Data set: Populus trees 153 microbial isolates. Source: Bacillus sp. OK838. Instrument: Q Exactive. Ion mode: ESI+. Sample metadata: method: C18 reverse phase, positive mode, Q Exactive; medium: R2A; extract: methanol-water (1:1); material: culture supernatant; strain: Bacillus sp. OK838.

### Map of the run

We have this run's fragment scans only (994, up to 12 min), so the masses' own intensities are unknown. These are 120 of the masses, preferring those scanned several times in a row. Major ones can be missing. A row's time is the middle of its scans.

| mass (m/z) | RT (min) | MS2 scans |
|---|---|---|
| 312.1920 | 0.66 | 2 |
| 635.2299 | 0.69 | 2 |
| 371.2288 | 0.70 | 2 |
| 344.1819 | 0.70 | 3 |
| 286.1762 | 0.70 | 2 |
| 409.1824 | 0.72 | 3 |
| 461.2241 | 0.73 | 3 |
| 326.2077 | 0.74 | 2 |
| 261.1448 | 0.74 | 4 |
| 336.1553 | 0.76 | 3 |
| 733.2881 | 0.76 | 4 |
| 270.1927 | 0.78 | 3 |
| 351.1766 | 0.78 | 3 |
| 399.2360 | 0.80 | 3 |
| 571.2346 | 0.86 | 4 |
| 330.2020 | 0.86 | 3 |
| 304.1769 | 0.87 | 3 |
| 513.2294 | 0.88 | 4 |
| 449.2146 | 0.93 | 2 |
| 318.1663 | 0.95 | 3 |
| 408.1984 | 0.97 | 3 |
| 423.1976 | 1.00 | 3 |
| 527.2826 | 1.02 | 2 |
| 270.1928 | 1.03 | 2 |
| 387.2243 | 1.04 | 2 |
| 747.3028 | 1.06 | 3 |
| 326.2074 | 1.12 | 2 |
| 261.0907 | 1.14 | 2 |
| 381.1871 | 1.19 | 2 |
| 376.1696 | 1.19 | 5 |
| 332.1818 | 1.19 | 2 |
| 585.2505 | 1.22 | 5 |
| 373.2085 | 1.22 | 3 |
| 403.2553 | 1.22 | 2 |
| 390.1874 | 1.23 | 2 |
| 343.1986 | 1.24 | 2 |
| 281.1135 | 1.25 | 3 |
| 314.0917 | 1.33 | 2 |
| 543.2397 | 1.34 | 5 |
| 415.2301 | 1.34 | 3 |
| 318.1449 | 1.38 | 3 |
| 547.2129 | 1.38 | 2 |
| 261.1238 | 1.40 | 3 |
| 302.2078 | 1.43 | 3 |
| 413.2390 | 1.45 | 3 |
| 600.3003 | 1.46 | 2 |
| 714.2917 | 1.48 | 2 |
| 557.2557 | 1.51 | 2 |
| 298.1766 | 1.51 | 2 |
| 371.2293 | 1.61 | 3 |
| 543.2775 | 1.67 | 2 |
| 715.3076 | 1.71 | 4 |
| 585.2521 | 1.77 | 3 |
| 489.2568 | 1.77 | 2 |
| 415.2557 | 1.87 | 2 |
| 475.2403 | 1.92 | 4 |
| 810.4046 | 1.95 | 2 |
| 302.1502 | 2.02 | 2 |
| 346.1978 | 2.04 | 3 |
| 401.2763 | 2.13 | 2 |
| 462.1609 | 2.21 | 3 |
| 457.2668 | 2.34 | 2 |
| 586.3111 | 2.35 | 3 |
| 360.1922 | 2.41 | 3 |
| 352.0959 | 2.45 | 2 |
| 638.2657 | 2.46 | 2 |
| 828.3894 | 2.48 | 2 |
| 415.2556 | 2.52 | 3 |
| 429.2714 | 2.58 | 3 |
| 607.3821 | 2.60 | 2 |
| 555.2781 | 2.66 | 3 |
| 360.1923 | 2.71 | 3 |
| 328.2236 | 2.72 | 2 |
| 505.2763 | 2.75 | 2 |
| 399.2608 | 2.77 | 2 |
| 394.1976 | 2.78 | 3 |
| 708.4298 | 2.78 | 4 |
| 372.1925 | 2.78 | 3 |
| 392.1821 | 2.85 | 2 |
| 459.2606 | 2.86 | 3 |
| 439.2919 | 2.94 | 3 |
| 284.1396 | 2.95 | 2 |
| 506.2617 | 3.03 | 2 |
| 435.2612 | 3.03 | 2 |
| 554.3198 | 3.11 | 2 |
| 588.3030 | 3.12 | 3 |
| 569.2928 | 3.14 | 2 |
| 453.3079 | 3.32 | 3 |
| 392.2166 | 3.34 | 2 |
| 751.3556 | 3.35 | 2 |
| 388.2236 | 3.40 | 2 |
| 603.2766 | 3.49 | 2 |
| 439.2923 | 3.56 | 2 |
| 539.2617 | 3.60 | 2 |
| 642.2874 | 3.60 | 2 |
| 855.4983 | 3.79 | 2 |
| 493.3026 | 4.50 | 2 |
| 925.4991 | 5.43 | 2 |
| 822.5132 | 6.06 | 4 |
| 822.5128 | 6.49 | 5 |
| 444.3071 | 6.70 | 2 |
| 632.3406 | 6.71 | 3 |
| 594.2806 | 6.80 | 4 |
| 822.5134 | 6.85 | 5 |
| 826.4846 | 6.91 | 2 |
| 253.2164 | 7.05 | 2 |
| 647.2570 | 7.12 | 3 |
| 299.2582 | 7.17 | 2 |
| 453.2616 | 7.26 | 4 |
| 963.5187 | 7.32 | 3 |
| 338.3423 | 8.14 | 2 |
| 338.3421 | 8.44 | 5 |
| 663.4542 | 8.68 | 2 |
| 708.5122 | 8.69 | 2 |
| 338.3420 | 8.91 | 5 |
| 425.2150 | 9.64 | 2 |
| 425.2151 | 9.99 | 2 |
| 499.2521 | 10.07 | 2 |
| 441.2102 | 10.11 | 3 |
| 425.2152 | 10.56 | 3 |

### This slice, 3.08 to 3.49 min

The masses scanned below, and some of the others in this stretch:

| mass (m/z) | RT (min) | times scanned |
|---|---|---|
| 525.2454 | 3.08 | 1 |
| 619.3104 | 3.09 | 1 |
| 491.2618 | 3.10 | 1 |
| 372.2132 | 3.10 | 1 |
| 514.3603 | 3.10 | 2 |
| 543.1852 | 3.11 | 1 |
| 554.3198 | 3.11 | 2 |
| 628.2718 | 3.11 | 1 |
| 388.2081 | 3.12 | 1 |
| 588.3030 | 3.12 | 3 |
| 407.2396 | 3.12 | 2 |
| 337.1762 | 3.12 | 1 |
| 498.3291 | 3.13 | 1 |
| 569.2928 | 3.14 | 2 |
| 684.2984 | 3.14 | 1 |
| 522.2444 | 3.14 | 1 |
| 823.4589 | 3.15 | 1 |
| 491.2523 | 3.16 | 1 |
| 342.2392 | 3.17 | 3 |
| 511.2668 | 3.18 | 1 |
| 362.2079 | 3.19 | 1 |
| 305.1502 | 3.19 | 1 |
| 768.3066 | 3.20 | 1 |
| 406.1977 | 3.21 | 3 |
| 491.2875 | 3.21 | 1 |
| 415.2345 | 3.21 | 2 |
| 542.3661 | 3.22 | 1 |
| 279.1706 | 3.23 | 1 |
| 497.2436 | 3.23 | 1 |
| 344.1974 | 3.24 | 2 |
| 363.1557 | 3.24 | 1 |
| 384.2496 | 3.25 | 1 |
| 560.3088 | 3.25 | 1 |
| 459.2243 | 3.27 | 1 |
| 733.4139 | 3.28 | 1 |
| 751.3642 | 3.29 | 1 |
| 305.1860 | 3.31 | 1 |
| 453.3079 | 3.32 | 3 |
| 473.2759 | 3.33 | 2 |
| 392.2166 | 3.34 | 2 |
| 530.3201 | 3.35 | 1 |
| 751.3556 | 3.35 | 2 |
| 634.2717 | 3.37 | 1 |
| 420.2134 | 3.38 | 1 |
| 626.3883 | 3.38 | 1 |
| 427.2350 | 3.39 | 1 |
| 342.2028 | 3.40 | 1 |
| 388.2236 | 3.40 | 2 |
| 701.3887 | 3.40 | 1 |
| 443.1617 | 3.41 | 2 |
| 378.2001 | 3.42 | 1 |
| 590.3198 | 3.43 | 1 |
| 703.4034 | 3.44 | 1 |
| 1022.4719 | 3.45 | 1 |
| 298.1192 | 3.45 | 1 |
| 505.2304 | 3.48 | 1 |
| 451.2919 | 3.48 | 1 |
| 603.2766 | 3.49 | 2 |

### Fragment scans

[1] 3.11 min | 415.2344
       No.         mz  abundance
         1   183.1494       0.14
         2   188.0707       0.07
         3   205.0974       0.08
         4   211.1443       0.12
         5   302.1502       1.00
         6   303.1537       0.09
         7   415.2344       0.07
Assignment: Likely formula C22H30N4O4 ([M+H]+, ion C22H31N4O4+). Class: Carboxylic acids and derivatives.
Ranked candidates for C22H30N4O4 [M+H]+:
  CC(C)CC(N)C(=O)N1CCCC1C(=O)NC(Cc1c[nH]c2ccccc12)C(=O)O 0.11
  CCC(C)C(N)C(=O)N1CCCC1C(=O)NC(Cc1c[nH]c2ccccc12)C(=O)O 0.06
  not listed 0.83
Annotated peaks:
  415.2344 C22H31N4O4+ precursor
  302.1502 C16H20N3O3+
  211.1443 C11H19N2O2+
  205.0974 C11H13N2O2+
  188.0707 C11H10NO2+
  183.1494 C10H19N2O+

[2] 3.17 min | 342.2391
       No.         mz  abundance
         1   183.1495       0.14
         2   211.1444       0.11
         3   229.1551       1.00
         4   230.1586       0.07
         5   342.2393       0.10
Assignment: [M+H]+ of C17H31N3O4: diprotin A, CCC(C)C(N)C(=O)N1CCCC1C(=O)NC(C(=O)O)C(C)CC, or an isomer much like it.
Ranked candidates for C17H31N3O4 [M+H]+:
  diprotin A, CCC(C)C(N)C(=O)N1CCCC1C(=O)NC(C(=O)O)C(C)CC 0.20
  Leu-Pro-Ile, CCC(C)C(NC(=O)C1CCCN1C(=O)C(N)CC(C)C)C(=O)O 0.07
  Ile-Pro-Leu, CCC(C)C(N)C(=O)N1CCCC1C(=O)NC(CC(C)C)C(=O)O 0.06
  Leu-Pro-Leu, CC(C)CC(N)C(=O)N1CCCC1C(=O)NC(CC(C)C)C(=O)O 0.05
  not listed 0.62
Annotated peaks:
  342.2393 C17H32N3O4+ precursor
  229.1551 C11H21N2O3+
  211.1444 C11H19N2O2+
  183.1495 C10H19N2O+

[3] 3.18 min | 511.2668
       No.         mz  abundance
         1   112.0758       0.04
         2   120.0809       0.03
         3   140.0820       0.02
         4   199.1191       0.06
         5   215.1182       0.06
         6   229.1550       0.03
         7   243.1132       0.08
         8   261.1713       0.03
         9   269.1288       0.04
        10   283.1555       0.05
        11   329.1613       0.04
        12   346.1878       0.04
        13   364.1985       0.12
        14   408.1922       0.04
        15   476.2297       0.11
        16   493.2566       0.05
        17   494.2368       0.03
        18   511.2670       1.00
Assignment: Likely formula C26H34N6O5 ([M+H]+, ion C26H35N6O5+). Class: Polypeptides.
Annotated peaks:
  511.2670 C26H35N6O5+ precursor
  493.2566 C26H33N6O4+
  476.2297 C26H30N5O4+
  408.1922 C23H26N3O4+
  364.1985 C17H26N5O4+
  346.1878 C17H24N5O3+
  329.1613 C17H21N4O3+
  283.1555 C16H19N4O+
  269.1288 C16H17N2O2+
  261.1713 C14H21N4O+
  243.1132 C14H15N2O2+
  229.1550 C11H21N2O3+
  215.1182 C13H15N2O+
  199.1191 C8H15N4O2+
  140.0820 C6H10N3O+
  112.0758 C6H10NO+

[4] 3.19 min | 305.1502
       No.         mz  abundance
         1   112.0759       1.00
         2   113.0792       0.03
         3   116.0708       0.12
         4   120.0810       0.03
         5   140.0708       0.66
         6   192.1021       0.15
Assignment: Likely formula C16H20N2O4 ([M+H]+, ion C16H21N2O4+).
Ranked candidates for C16H20N2O4 [M+H]+:
  CC(=O)N1CCCC1C(=O)NC(Cc1ccccc1)C(=O)O 0.28
  CC(=O)NC(Cc1ccccc1)C(=O)N1CCCC1C(=O)O 0.06
  not listed 0.66
Annotated peaks:
  192.1021 C11H14NO2+
  140.0708 C7H10NO2+
  116.0708 C5H10NO2+
  112.0759 C6H10NO+

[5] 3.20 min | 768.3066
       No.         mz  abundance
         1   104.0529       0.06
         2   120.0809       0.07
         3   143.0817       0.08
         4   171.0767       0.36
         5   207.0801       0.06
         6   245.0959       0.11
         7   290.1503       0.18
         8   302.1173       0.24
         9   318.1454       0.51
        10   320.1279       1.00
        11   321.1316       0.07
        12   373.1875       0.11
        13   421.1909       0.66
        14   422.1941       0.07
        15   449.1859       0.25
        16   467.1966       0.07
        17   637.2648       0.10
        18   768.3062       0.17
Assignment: Likely formula C33H49N7O10S2 ([M+H]+, ion C33H50N7O10S2+).
Ranked candidates for C33H49N7O10S2 [M+H]+:
  CSCCC(N)C(=O)N1CC(O)CC1C(=O)NCC(=O)NC(Cc1ccccc1)C(=O)N1CC(O)CC1C(=O)NCC(=O)NC(CCSC)C(=O)O (in silico) 0.13
  not listed 0.87
Annotated peaks:
  768.3062 C33H50N7O10S2+ precursor
  290.1503 C15H20N3O3+
  171.0767 C7H11N2O3+
  143.0817 C6H11N2O2+
  104.0529 C4H10NS+

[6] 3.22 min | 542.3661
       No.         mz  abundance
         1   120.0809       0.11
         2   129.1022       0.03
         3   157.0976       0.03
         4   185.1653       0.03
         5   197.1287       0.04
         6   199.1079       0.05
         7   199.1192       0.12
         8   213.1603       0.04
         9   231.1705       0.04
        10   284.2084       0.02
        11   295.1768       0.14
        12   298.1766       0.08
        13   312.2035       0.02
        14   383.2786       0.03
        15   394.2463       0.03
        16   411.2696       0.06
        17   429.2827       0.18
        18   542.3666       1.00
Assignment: Low-mass fragments fit 157.0976 C7H13N2O2+.

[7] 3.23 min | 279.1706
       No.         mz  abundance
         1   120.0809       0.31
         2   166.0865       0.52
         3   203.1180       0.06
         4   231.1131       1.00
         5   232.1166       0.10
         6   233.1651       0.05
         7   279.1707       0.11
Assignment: The ion is C15H23N2O3+. Class: Carboxylic acids and derivatives.
Annotated peaks:
  279.1707 C15H23N2O3+ precursor
  233.1651 C14H21N2O+
  231.1131 C13H15N2O2+
  203.1180 C12H15N2O+
  166.0865 C9H12NO2+

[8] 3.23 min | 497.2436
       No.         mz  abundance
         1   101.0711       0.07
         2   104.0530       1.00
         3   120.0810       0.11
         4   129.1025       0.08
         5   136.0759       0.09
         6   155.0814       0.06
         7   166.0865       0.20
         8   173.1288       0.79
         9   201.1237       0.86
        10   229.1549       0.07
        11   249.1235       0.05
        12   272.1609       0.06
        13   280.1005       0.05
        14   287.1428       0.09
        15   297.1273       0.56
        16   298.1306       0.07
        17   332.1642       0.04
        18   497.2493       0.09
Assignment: Likely formula C23H36N4O6S ([M+H]+, ion C23H37N4O6S+).
Annotated peaks:
  497.2493 C23H37N4O6S+ precursor
  297.1273 C14H21N2O3S+
  280.1005 C14H18NO3S+
  272.1609 C12H22N3O4+
  249.1235 C13H17N2O3+
  229.1549 C11H21N2O3+
  201.1237 C9H17N2O3+
  173.1288 C8H17N2O2+
  166.0865 C9H12NO2+
  155.0814 C7H11N2O2+
  136.0759 C8H10NO+
  104.0530 C4H10NS+
  101.0711 C4H9N2O+

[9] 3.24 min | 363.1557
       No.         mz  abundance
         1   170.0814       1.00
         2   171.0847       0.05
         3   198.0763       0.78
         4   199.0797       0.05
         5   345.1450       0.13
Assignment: Likely formula C18H22N2O6 ([M+H]+, ion C18H23N2O6+). Class: Carboxylic acids and derivatives.
Ranked candidates for C18H22N2O6 [M+H]+:
  O=C(O)CCC(=O)N1CCCC1C(=O)NC(Cc1ccccc1)C(=O)O (in silico) 0.19
  not listed 0.81
Annotated peaks:
  345.1450 C18H21N2O5+
  198.0763 C9H12NO4+
  170.0814 C8H12NO3+

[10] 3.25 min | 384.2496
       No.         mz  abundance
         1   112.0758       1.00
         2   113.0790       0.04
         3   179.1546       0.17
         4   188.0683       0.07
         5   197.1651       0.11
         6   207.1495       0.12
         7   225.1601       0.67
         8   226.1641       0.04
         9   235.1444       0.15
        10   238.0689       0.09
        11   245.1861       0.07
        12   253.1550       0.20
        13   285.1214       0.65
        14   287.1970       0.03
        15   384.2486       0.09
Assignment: Likely formula C19H33N3O5 ([M+H]+, ion C19H34N3O5+).
Annotated peaks:
  384.2486 C19H34N3O5+ precursor
  253.1550 C13H21N2O3+
  245.1861 C12H25N2O3+
  235.1444 C13H19N2O2+
  225.1601 C12H21N2O2+
  207.1495 C12H19N2O+
  197.1651 C11H21N2O+
  179.1546 C11H19N2+
  112.0758 C6H10NO+

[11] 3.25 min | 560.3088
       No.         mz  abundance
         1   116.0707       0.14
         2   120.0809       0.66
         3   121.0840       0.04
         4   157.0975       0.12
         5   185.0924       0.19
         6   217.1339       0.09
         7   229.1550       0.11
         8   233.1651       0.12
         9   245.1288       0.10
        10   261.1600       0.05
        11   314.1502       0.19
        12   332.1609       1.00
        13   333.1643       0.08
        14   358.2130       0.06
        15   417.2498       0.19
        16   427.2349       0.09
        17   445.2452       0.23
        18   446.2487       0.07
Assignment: Likely formula C28H41N5O7 ([M+H]+, ion C28H42N5O7+). Class: Polypeptides.
Annotated peaks:
  445.2452 C23H33N4O5+
  427.2349 C23H31N4O4+
  417.2498 C22H33N4O4+
  358.2130 C20H28N3O3+
  332.1609 C17H22N3O4+
  314.1502 C17H20N3O3+
  261.1600 C15H21N2O2+
  245.1288 C14H17N2O2+
  233.1651 C14H21N2O+
  229.1550 C11H21N2O3+
  217.1339 C13H17N2O+
  185.0924 C8H13N2O3+
  157.0975 C7H13N2O2+
  116.0707 C5H10NO2+

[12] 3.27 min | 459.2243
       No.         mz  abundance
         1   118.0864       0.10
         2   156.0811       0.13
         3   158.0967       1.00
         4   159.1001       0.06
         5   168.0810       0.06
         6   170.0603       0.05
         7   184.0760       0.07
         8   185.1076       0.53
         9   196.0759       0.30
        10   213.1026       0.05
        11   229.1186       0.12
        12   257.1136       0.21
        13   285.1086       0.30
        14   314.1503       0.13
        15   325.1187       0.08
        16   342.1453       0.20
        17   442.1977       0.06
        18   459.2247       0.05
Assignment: Likely formula C23H30N4O6 ([M+H]+, ion C23H31N4O6+).
Annotated peaks:
  459.2247 C23H31N4O6+ precursor
  442.1977 C23H28N3O6+
  342.1453 C18H20N3O4+
  325.1187 C18H17N2O4+
  314.1503 C17H20N3O3+
  285.1086 C12H17N2O6+
  257.1136 C11H17N2O5+
  229.1186 C10H17N2O4+
  213.1026 C13H13N2O+
  196.0759 C13H10NO+
  185.1076 C12H13N2+
  184.0760 C12H10NO+
  170.0603 C11H8NO+
  168.0810 C12H10N+
  158.0967 C11H12N+
  156.0811 C11H10N+
  118.0864 C5H12NO2+

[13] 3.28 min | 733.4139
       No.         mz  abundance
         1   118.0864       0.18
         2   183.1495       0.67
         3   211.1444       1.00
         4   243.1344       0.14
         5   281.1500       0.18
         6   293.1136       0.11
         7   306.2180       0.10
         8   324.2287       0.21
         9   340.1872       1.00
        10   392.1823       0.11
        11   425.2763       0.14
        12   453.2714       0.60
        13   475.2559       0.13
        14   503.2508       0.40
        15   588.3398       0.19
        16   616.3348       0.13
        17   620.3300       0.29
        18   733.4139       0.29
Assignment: Likely formula C36H56N6O10 ([M+H]+, ion C36H57N6O10+).
Annotated peaks:
  733.4139 C36H57N6O10+ precursor
  620.3300 C30H46N5O9+
  616.3348 C31H46N5O8+
  588.3398 C30H46N5O7+
  503.2508 C25H35N4O7+
  392.1823 C19H26N3O6+
  340.1872 C16H26N3O5+
  324.2287 C17H30N3O3+
  306.2180 C17H28N3O2+
  293.1136 C14H17N2O5+
  281.1500 C14H21N2O4+
  243.1344 C11H19N2O4+
  211.1444 C11H19N2O2+
  183.1495 C10H19N2O+
  118.0864 C5H12NO2+

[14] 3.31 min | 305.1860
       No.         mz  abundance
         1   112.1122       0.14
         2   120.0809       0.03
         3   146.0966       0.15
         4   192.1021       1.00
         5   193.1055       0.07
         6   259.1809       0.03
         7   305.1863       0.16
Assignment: Likely formula C17H24N2O3 ([M+H]+, ion C17H25N2O3+).
Annotated peaks:
  305.1863 C17H25N2O3+ precursor
  192.1021 C11H14NO2+
  146.0966 C10H12N+
  112.1122 C7H14N+

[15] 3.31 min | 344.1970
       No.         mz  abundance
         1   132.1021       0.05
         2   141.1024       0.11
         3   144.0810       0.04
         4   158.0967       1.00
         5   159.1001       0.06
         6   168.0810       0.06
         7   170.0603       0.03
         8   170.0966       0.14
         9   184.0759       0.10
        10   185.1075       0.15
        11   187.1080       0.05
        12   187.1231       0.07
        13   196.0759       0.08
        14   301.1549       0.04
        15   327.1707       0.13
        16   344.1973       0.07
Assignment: Likely formula C19H25N3O3 ([M+H]+, ion C19H26N3O3+).
Ranked candidates for C19H25N3O3 [M+H]+:
  CCC(C)C(NC(=O)C1Cc2c([nH]c3ccccc23)C(C)N1)C(=O)O (in silico) 0.11
  CC(C)CC(NC(=O)C1Cc2c([nH]c3ccccc23)C(C)N1)C(=O)O (in silico) 0.03
  not listed 0.86
Annotated peaks:
  344.1973 C19H26N3O3+ precursor
  327.1707 C19H23N2O3+
  196.0759 C13H10NO+
  187.1231 C12H15N2+
  187.1080 C8H15N2O3+
  185.1075 C12H13N2+
  184.0759 C12H10NO+
  170.0966 C12H12N+
  168.0810 C12H10N+
  158.0967 C11H12N+
  141.1024 C7H13N2O+
  132.1021 C6H14NO2+

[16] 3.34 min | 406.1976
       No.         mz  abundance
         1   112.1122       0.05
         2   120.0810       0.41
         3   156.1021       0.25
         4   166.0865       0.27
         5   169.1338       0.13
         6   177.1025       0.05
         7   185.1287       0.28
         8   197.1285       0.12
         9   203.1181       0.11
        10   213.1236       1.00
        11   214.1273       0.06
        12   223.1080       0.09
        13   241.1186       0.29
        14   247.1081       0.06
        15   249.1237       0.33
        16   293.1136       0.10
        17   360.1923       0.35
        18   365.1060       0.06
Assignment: Likely formula C20H27N3O6 ([M+H]+, ion C20H28N3O6+).
Annotated peaks:
  360.1923 C19H26N3O4+
  293.1136 C14H17N2O5+
  249.1237 C13H17N2O3+
  247.1081 C13H15N2O3+
  241.1186 C11H17N2O4+
  223.1080 C11H15N2O3+
  213.1236 C10H17N2O3+
  203.1181 C12H15N2O+
  197.1285 C10H17N2O2+
  185.1287 C9H17N2O2+
  177.1025 C10H13N2O+
  169.1338 C9H17N2O+
  166.0865 C9H12NO2+
  156.1021 C8H14NO2+
  112.1122 C7H14N+

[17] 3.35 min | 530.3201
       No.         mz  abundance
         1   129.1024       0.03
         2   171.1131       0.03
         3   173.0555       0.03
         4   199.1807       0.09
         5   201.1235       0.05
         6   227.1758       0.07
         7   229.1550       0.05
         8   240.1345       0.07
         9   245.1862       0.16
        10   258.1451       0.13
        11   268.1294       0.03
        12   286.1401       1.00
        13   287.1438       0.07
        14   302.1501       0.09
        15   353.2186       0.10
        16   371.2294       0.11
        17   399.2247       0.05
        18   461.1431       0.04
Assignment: Formula candidates: C27H45N3NaO6+ 0.11.

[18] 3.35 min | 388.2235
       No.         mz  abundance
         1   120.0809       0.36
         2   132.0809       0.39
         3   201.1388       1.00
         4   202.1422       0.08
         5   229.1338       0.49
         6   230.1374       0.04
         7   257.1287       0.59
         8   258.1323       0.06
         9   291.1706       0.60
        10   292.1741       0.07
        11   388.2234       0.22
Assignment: Likely formula C21H29N3O4 ([M+H]+, ion C21H30N3O4+).
Annotated peaks:
  388.2234 C21H30N3O4+ precursor
  291.1706 C16H23N2O3+
  257.1287 C15H17N2O2+
  229.1338 C14H17N2O+
  201.1388 C13H17N2+
  132.0809 C9H10N+

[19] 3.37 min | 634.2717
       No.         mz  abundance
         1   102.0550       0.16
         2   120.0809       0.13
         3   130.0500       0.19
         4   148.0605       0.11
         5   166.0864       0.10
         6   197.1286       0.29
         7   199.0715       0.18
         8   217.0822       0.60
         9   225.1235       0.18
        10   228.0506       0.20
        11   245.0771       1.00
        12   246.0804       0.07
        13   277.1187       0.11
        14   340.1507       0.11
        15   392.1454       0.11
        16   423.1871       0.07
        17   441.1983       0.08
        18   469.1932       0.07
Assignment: Likely formula C29H39N5O11 ([M+H]+, ion C29H40N5O11+).
Annotated peaks:
  469.1932 C20H29N4O9+
  441.1983 C19H29N4O8+
  392.1454 C18H22N3O7+
  340.1507 C15H22N3O6+
  277.1187 C14H17N2O4+
  245.0771 C9H13N2O6+
  228.0506 C9H10NO6+
  225.1235 C11H17N2O3+
  217.0822 C8H13N2O5+
  199.0715 C8H11N2O4+
  197.1286 C10H17N2O2+
  166.0864 C9H12NO2+
  148.0605 C5H10NO4+
  130.0500 C5H8NO3+
  102.0550 C4H8NO2+

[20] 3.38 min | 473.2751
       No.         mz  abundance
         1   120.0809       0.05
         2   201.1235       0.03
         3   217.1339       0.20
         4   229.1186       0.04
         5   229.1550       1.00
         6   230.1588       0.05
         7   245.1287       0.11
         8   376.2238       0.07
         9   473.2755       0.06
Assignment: Likely formula C25H36N4O5 ([M+H]+, ion C25H37N4O5+). Class: Polypeptides.
Ranked candidates for C25H36N4O5 [M+H]+:
  CCC(C)C(NC(=O)C1CCCN1C(=O)C(Cc1ccccc1)NC(=O)C1CCCN1)C(=O)O (in silico) 0.19
  CC(C)CC(NC(=O)C1CCCN1C(=O)C(Cc1ccccc1)NC(=O)C1CCCN1)C(=O)O (in silico) 0.03
  not listed 0.78
Annotated peaks:
  473.2755 C25H37N4O5+ precursor
  376.2238 C20H30N3O4+
  245.1287 C14H17N2O2+
  229.1550 C11H21N2O3+
  229.1186 C10H17N2O4+
  217.1339 C13H17N2O+

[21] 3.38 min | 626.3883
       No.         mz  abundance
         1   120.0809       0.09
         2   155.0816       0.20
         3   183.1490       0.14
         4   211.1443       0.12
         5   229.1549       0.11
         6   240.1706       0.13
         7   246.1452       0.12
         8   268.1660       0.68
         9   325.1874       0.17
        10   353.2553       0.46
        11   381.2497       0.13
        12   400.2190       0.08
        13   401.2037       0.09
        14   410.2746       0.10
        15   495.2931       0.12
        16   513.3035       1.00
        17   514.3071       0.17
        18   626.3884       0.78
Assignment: Tentative composition C29H52N7O8+.
Ranked candidates for C29H51N7O8 [M+H]+:
  CCC(C)C(NC(=O)CNC(=O)C(CC(C)C)NC(=O)C1CCCN1)C(=O)NC(C(=O)NCC(=O)NCC(=O)O)C(C)CC 0.13
  CC(C)CC(N)C(=O)N1CCCC1C(=O)NC(C(=O)NC(C)C(=O)NC(C)C(=O)NCC(=O)NC(C(=O)O)C(C)C)C(C)C 0.06
  not listed 0.81
Annotated peaks:
  626.3884 C29H52N7O8+ precursor
  513.3035 C23H41N6O7+
  495.2931 C23H39N6O6+
  410.2746 C19H40NO8+
  401.2037 C17H29N4O7+
  400.2190 C17H30N5O6+
  353.2553 C18H33N4O3+
  268.1660 C13H22N3O3+
  246.1452 C10H20N3O4+
  240.1706 C12H22N3O2+
  229.1549 C11H21N2O3+
  211.1443 C11H19N2O2+
  183.1490 C10H19N2O+
  155.0816 C7H11N2O2+

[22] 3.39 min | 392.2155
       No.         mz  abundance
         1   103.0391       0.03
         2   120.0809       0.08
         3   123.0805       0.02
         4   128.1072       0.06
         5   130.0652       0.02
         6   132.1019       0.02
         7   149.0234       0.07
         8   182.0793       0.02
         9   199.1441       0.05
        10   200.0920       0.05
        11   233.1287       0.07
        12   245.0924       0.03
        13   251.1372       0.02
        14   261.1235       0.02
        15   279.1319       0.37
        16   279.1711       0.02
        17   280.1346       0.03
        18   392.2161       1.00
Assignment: Likely formula C18H31N3O5 ([M+Na]+, ion C18H31N3NaO5+).
Annotated peaks:
  392.2161 C18H31N3NaO5+ precursor
  279.1711 C15H23N2O3+
  279.1319 C12H20N2NaO4+
  251.1372 C11H20N2NaO3+
  233.1287 C13H17N2O2+
  200.0920 C9H14NO4+
  199.1441 C10H19N2O2+
  182.0793 C7H13NNaO3+
  149.0234 C8H5O3+
  132.1019 C6H14NO2+
  130.0652 C9H8N+
  128.1072 C7H14NO+
  123.0805 C8H11O+
  103.0391 C4H7O3+

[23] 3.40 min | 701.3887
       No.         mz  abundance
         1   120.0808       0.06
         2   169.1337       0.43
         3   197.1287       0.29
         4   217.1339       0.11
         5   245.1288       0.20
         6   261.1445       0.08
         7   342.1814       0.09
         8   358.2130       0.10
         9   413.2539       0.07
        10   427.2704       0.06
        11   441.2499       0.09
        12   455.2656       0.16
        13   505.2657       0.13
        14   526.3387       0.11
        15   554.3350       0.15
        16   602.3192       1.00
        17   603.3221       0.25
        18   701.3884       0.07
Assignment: Low-mass fragments fit 169.1337 C9H17N2O+. Formula candidates: C38H52F3N4O5+ 0.28.

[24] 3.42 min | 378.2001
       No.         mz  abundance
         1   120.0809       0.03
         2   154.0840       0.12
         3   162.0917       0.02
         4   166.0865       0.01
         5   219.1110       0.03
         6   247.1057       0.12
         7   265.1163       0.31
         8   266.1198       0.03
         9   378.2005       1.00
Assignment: Likely formula C17H29N3O5 ([M+Na]+, ion C17H29N3NaO5+).
Ranked candidates for C17H29N3O5 [M+Na]+:
  CC(C)CC(NC(=O)C(CC(C)C)NC(=O)C1CCC(=O)N1)C(=O)O (in silico) 0.05
  CCC(C)C(NC(=O)C1CCC(=O)N1)C(=O)NC(CC(C)C)C(=O)O (in silico) 0.04
  CCC(C)C(NC(=O)C(NC(=O)C1CCC(=O)N1)C(C)CC)C(=O)O (in silico) 0.03
  CCC(C)C(NC(=O)C(CC(C)C)NC(=O)C1CCC(=O)N1)C(=O)O (in silico) 0.03
  not listed 0.85
Annotated peaks:
  378.2005 C17H29N3NaO5+ precursor
  265.1163 C11H18N2NaO4+
  247.1057 C11H16N2NaO3+
  219.1110 C10H16N2NaO2+
  162.0917 C10H12NO+
  154.0840 C6H13NNaO2+

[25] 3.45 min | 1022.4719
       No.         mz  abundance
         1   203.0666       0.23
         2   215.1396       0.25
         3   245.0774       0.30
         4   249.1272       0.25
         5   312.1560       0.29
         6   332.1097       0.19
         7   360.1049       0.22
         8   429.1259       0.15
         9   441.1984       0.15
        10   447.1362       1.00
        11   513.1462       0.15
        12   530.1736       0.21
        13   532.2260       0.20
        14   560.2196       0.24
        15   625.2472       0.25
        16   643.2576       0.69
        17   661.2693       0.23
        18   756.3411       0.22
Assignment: No annotation.

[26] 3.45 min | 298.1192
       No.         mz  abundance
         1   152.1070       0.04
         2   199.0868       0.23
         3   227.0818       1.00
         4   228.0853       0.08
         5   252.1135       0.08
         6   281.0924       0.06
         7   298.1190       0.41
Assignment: Tentatively Cc1nc(C(=O)NC(C)C(=O)O)cc2c1[nH]c1ccccc12 (C16H15N3O3, [M+H]+).
Ranked candidates for C16H15N3O3 [M+H]+:
  Cc1nc(C(=O)NC(C)C(=O)O)cc2c1[nH]c1ccccc12 0.56
  not listed 0.44
Annotated peaks:
  298.1190 C16H16N3O3+ precursor
  281.0924 C16H13N2O3+
  252.1135 C15H14N3O+
  227.0818 C13H11N2O2+
  199.0868 C12H11N2O+

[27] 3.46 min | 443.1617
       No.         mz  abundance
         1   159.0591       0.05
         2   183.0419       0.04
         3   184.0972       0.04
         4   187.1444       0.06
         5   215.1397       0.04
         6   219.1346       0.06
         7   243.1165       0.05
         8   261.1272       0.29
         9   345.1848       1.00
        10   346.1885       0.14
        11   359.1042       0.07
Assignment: Likely formula C16H31N2O8PS ([M+H]+, ion C16H32N2O8PS+).
Ranked candidates for C16H31N2O8PS [M+H]+:
  CCCCC(=O)SCCNC(=O)CCNC(=O)C(O)C(C)(C)COP(=O)(O)O (in silico) 0.13
  CC(C)CC(=O)SCCNC(=O)CCNC(=O)C(O)C(C)(C)COP(=O)(O)O (in silico) 0.06
  not listed 0.81
Annotated peaks:
  359.1042 C11H24N2O7PS+
  345.1848 C16H29N2O4S+
  261.1272 C11H21N2O3S+
  243.1165 C11H19N2O2S+
  219.1346 C9H19N2O4+
  215.1397 C10H19N2O3+
  187.1444 C9H19N2O2+
  159.0591 C6H11N2OS+

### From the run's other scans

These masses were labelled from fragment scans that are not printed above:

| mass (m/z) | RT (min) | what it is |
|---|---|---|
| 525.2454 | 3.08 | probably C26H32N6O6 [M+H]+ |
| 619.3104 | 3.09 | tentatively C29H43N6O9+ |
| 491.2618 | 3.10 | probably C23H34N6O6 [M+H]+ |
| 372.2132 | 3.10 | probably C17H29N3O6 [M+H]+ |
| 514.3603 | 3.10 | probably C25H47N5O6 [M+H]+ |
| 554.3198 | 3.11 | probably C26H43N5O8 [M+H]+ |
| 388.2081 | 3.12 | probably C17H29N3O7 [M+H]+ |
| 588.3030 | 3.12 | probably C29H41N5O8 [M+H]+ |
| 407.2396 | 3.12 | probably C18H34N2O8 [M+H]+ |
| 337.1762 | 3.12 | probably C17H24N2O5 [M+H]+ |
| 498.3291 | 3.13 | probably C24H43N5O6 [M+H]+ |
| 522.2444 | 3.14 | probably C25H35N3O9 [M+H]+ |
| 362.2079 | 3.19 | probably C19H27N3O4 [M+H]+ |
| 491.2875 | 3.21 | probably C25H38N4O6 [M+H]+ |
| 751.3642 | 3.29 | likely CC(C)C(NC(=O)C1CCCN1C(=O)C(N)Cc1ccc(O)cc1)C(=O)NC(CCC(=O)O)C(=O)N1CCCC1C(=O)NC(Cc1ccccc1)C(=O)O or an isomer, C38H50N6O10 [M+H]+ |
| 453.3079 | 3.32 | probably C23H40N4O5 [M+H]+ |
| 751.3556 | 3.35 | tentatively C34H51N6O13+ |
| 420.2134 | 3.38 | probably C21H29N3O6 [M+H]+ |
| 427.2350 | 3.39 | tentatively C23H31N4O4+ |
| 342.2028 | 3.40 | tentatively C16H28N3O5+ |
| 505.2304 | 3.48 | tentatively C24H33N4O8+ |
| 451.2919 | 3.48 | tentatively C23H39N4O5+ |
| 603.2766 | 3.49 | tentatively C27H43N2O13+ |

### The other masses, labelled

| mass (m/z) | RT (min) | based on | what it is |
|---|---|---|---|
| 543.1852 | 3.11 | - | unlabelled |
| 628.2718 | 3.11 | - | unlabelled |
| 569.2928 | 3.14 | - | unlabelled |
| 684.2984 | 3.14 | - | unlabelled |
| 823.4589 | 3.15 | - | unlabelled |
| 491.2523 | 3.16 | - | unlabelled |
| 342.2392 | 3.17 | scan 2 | diprotin A or an isomer, C17H31N3O4 [M+H]+ |
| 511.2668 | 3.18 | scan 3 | probably C26H34N6O5 [M+H]+ |
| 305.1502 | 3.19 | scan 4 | probably C16H20N2O4 [M+H]+ |
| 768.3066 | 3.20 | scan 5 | probably C33H49N7O10S2 [M+H]+ |
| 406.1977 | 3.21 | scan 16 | probably C20H27N3O6 [M+H]+ |
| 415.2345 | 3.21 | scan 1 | probably C22H30N4O4 [M+H]+ |
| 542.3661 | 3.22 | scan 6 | unlabelled |
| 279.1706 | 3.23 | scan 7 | C15H23N2O3+ |
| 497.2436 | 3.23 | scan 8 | probably C23H36N4O6S [M+H]+ |
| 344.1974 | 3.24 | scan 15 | probably C19H25N3O3 [M+H]+ |
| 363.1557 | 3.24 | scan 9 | probably C18H22N2O6 [M+H]+ |
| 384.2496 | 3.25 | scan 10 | probably C19H33N3O5 [M+H]+ |
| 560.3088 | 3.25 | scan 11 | probably C28H41N5O7 [M+H]+ |
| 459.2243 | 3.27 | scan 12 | probably C23H30N4O6 [M+H]+ |
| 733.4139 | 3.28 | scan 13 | probably C36H56N6O10 [M+H]+ |
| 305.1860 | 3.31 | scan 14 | probably C17H24N2O3 [M+H]+ |
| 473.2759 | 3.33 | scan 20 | probably C25H36N4O5 [M+H]+ |
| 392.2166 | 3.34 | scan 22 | probably C18H31N3O5 [M+Na]+ |
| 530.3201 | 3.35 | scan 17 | unlabelled |
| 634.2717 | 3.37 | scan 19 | probably C29H39N5O11 [M+H]+ |
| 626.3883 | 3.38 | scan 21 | tentatively C29H52N7O8+ |
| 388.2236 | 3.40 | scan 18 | probably C21H29N3O4 [M+H]+ |
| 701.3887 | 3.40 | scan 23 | unlabelled |
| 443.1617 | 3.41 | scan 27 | probably C16H31N2O8PS [M+H]+ |
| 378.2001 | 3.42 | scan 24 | probably C17H29N3O5 [M+Na]+ |
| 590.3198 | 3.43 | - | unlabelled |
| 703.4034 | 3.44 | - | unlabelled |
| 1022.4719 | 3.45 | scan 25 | unlabelled |
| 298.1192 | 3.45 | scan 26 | tentatively Cc1nc(C(=O)NC(C)C(=O)O)cc2c1[nH]c1ccccc12, C16H15N3O3 [M+H]+ |